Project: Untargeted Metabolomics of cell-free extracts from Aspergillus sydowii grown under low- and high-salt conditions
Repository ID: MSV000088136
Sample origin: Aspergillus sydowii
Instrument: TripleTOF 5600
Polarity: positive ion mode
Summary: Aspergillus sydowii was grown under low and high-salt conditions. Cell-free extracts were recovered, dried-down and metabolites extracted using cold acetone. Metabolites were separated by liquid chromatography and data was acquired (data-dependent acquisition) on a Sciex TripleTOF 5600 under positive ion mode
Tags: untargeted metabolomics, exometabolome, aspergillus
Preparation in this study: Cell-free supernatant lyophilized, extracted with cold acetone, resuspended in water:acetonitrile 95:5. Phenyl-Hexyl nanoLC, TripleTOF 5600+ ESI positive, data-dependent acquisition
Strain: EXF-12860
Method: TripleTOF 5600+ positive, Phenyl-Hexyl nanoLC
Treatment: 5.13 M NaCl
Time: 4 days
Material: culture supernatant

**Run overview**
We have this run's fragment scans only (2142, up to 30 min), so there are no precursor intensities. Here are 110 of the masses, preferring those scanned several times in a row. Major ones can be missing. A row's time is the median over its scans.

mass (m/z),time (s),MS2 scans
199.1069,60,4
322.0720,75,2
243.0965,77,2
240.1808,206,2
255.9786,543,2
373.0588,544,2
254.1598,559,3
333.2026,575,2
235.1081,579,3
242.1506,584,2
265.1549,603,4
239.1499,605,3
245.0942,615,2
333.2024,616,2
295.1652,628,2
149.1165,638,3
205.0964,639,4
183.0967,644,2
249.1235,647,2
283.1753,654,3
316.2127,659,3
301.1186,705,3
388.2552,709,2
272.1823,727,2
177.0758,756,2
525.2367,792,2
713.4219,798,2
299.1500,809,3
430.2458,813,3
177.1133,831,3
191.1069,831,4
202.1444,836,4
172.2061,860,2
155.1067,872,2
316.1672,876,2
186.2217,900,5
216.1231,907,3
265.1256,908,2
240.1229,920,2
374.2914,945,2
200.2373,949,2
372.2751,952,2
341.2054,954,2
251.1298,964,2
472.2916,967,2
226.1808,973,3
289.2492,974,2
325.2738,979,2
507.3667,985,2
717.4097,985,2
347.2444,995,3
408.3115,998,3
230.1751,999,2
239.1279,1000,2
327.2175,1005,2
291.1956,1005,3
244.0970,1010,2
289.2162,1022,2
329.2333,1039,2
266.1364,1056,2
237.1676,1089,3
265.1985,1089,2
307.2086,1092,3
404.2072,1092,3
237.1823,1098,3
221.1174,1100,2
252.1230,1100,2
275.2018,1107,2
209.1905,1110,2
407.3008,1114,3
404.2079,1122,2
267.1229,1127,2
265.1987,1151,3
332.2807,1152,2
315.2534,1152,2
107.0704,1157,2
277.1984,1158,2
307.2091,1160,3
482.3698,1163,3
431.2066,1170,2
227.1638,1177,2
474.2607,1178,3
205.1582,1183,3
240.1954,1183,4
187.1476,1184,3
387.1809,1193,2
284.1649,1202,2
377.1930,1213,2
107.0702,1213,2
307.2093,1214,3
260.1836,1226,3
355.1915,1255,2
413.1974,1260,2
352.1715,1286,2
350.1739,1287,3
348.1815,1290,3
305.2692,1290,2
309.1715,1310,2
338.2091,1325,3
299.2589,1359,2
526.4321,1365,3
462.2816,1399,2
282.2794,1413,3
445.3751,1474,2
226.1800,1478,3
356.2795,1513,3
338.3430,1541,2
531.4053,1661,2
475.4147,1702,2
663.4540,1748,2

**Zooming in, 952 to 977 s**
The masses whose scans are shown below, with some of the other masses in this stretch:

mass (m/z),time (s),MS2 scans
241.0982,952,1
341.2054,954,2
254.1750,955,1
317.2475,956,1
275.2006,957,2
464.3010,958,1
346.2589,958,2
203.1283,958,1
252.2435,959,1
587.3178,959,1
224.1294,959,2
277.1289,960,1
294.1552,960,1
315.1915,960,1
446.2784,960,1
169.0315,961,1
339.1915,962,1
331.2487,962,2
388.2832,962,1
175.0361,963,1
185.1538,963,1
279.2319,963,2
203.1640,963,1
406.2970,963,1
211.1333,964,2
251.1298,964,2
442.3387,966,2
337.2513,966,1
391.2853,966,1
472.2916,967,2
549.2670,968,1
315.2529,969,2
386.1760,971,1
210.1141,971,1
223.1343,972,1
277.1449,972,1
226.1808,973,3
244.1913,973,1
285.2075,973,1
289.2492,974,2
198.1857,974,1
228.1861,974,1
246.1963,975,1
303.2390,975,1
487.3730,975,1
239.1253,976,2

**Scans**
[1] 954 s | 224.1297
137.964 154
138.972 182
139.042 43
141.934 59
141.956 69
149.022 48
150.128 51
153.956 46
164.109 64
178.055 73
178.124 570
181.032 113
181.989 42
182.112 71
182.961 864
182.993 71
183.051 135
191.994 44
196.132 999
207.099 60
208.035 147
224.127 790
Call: Best ion formula, uncertain: C12H18NO3+. A better scan would help confirm this.

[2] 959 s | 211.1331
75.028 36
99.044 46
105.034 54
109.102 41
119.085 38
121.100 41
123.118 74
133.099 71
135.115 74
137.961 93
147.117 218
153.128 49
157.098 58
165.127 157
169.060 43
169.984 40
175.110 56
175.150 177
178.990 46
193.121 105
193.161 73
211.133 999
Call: Composition C12H19O3+; not identified further.

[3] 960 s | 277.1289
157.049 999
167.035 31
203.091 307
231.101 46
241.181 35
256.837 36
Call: [M+H]+ of C12H20O7, probably Triethyl citrate, CCOC(=O)CC(O)(CC(=O)OCC)C(=O)OCC.
Structure candidates for C12H20O7 [M+H]+, most likely first:
74% Triethyl citrate, CCOC(=O)CC(O)(CC(=O)OCC)C(=O)OCC
5% diethyl 3-hydroxy-3-(2-methoxyacetyl)pentanedioate, CCOC(=O)CC(O)(CC(=O)OCC)C(=O)COC
21% none of these
Assigned peaks:
203.091 = C9H15O5+
157.049 = C7H9O4+

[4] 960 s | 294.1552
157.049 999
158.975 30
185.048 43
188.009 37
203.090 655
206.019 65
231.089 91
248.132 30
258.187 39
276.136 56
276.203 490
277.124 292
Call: Comes out with scan 3, and the two masses fit one molecule, C12H20O7, as [M+H]+ there and [M+NH4]+ here. So this ion is probably C12H24NO7+.

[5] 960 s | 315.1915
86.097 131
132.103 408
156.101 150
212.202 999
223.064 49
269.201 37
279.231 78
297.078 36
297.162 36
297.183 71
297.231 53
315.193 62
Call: Best ion formula, uncertain: C15H27N2O5+. A better scan would help confirm this.
Assigned peaks:
315.193 = C15H27N2O5+ precursor
297.183 = C15H25N2O4+
212.202 = C13H26NO+
132.103 = C6H14NO2+
86.097 = C5H12N+

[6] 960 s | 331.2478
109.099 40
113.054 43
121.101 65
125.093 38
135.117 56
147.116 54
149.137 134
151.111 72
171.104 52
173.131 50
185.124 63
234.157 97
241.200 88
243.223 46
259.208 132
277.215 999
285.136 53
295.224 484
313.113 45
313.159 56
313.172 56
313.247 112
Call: Ion C18H35O5+, likely [M+H]+ of C18H34O5; structure open.

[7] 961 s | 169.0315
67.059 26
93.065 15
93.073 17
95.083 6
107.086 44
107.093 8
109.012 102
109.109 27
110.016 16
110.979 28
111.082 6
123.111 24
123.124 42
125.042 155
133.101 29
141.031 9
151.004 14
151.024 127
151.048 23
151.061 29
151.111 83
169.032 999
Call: Best ion formula, uncertain: C8H9O2S+. The call may need more than this one scan.

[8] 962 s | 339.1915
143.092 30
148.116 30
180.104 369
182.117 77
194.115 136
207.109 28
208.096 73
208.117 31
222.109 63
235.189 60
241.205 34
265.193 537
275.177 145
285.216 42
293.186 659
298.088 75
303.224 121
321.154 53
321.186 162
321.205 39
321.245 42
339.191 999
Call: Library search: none. Formula candidates: C17H27N2O5+, score 0.85. Top candidate: [M+H]+ of C17H26N2O5. If C17H27N2O5+: assigned ions: 293.186 C16H25N2O3+, 275.177 C16H23N2O2+, 265.193 C15H25N2O2+, 208.117 C8H18NO5+, 208.096 C11H14NO3+, 182.117 C10H16NO2+, 180.104 C10H14NO2+. Losses from the precursor: CH2O2 to 293.186, CH2O2 + H2O to 275.177.

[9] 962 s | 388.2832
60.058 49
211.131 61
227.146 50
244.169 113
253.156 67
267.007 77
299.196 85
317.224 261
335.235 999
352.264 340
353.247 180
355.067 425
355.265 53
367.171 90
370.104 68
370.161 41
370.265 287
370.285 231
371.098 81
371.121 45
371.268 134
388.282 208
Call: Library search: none. Formula: undetermined. Losses from the precursor: H2O + NH3 to 353.247, 2 H2O to 352.264.

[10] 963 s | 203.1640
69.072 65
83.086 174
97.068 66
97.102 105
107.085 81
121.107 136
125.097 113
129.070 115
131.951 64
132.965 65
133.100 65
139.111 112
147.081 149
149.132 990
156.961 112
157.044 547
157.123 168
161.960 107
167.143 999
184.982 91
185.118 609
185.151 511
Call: Ion C11H23O3+, likely [M+H]+ of C11H22O3; structure open.
Assigned peaks:
167.143 = C11H19O+
157.123 = C9H17O2+
149.132 = C11H17+
139.111 = C9H15O+
125.097 = C8H13O+
97.102 = C7H13+
83.086 = C6H11+

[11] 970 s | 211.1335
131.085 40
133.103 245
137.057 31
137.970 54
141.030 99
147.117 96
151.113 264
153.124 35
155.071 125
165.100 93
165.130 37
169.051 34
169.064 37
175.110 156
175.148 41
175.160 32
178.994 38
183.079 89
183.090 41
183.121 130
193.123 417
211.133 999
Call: Composition C12H19O3+; not identified further.
Structure candidates for C12H18O3 [M+H]+, most likely first:
7% Jasmonic acid, CCC=CCC1C(=O)CCC1CC(=O)O
3% Calamusin I, CC1(O)CCC(O)C2(C)CCC(=O)C=C12
90% none of these
Assigned peaks:
211.133 = C12H19O3+ precursor
193.123 = C12H17O2+
155.071 = C8H11O3+
151.113 = C10H15O+
147.117 = C11H15+
131.085 = C10H11+

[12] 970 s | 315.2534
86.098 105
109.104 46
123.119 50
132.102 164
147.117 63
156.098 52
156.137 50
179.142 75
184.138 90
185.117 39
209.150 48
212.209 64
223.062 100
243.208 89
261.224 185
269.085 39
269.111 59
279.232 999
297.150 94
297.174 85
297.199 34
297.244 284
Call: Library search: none. Formula: undetermined. Losses from the precursor: H2O to 297.244, 2 H2O to 279.232. Fragments with one fitting formula: 86.098 C5H12N+.

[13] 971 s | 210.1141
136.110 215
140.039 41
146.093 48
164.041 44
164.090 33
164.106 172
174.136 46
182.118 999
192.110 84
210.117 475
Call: Best ion formula, uncertain: C11H16NO3+. A better scan would help confirm this.
Assigned peaks:
182.118 = C10H16NO2+

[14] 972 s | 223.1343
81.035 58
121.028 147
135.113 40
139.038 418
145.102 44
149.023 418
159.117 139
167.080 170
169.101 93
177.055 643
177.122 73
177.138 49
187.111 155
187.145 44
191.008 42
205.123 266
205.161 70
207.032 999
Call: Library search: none. Formula: undetermined. Losses from the precursor: H2O to 205.123. Fragments with one fitting formula: 169.101 C13H13+, 159.117 C12H15+, 81.035 C5H5O+.

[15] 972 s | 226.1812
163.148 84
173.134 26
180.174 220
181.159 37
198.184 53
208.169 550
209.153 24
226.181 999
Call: Composition C13H24NO2+; not identified further.
Assigned peaks:
226.181 = C13H24NO2+ precursor
209.153 = C13H21O2+
208.169 = C13H22NO+
198.184 = C12H24NO+
181.159 = C12H21O+
180.174 = C12H22N+
173.134 = C13H17+
163.148 = C12H19+

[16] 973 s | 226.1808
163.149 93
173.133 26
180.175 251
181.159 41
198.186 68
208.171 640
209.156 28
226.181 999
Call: Composition C13H24NO2+; not identified further.
Assigned peaks:
226.181 = C13H24NO2+ precursor
209.156 = C13H21O2+
208.171 = C13H22NO+
198.186 = C12H24NO+
181.159 = C12H21O+
180.175 = C12H22N+
173.133 = C13H17+
163.149 = C12H19+

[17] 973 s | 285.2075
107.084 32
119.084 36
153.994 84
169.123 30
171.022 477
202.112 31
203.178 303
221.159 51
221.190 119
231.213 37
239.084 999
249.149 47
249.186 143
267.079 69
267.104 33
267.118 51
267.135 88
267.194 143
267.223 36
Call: Best ion formula, uncertain: C16H29O4+. The call may need more than this one scan.

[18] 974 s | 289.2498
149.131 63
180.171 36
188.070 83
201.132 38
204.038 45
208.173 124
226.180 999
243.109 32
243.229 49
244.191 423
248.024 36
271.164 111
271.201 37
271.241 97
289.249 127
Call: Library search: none. Formula candidates: C15H33N2O3+, score 0.59. Top candidate: [M+H]+ of C15H32N2O3. If C15H33N2O3+: assigned ions: 271.241 C15H31N2O2+, 244.191 C13H26NO3+, 226.180 C13H24NO2+. Losses from the precursor: C2H7N to 244.191.

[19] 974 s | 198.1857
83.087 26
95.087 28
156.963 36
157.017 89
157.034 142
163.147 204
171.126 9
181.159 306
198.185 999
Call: Best ion formula, uncertain: C12H24NO+. May be an in-source fragment.
Assigned peaks:
198.185 = C12H24NO+ precursor
181.159 = C12H21O+
163.147 = C12H19+
83.087 = C6H11+

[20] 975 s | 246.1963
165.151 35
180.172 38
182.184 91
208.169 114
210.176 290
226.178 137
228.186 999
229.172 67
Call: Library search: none. Formula: undetermined. Losses from the precursor: H2O to 228.186, 2 H2O to 210.176.

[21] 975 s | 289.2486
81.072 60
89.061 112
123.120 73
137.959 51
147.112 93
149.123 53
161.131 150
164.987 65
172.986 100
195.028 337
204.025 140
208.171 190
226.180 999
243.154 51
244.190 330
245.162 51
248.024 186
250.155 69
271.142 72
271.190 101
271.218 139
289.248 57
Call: Best ion formula, uncertain: C15H33N2O3+.
Assigned peaks:
289.248 = C15H33N2O3+ precursor
244.190 = C13H26NO3+
226.180 = C13H24NO2+
208.171 = C13H22NO+
147.112 = C6H15N2O2+

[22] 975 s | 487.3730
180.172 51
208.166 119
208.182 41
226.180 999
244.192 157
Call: Composition C26H51N2O6+; not identified further.
Assigned peaks:
244.192 = C13H26NO3+
226.180 = C13H24NO2+

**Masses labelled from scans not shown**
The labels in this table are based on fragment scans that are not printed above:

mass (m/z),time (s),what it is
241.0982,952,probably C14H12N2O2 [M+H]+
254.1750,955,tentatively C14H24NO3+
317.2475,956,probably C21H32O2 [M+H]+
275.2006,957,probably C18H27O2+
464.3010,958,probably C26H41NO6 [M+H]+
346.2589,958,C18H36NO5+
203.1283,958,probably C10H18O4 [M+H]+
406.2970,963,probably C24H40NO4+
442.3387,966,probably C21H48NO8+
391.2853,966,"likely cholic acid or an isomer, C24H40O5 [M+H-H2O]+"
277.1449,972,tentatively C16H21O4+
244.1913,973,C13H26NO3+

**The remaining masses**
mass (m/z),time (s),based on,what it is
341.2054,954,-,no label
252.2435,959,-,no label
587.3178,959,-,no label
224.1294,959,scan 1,tentatively C12H18NO3+
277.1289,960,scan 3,"likely Triethyl citrate, C12H20O7 [M+H]+, usually a lab contaminant"
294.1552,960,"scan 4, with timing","probably [M+NH4]+ of the molecule that gives 277.1289 (likely Triethyl citrate), usually a lab contaminant"
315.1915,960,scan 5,tentatively C15H27N2O5+
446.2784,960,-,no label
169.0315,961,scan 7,tentatively C8H9O2S+
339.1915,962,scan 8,no label
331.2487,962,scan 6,probably C18H34O5 [M+H]+
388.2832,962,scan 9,no label
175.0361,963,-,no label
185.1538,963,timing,probably [M+H-H2O]+ of the molecule that gives 203.1640 (C11H22O3)
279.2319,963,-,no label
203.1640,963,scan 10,probably C11H22O3 [M+H]+
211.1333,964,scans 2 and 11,probably C12H19O3+
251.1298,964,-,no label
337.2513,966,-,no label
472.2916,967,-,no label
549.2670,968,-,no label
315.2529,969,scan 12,no label
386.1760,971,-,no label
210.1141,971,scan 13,tentatively C11H16NO3+
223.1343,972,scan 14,no label
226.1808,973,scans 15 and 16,C13H24NO2+
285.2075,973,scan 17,tentatively C16H29O4+
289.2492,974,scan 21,tentatively C15H33N2O3+
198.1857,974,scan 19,tentatively C12H24NO+
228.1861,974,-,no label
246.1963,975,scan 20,no label
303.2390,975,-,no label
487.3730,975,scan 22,C26H51N2O6+
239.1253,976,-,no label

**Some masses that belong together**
- At 960 s, 2 masses probably come from one molecule, likely Triethyl citrate (C12H20O7), usually a lab contaminant: 277.1289 [M+H]+ and 294.1552 [M+NH4]+.
- At 963 s, 2 masses probably come from one molecule, C11H22O3: 203.1640 [M+H]+ and 185.1538 [M+H-H2O]+.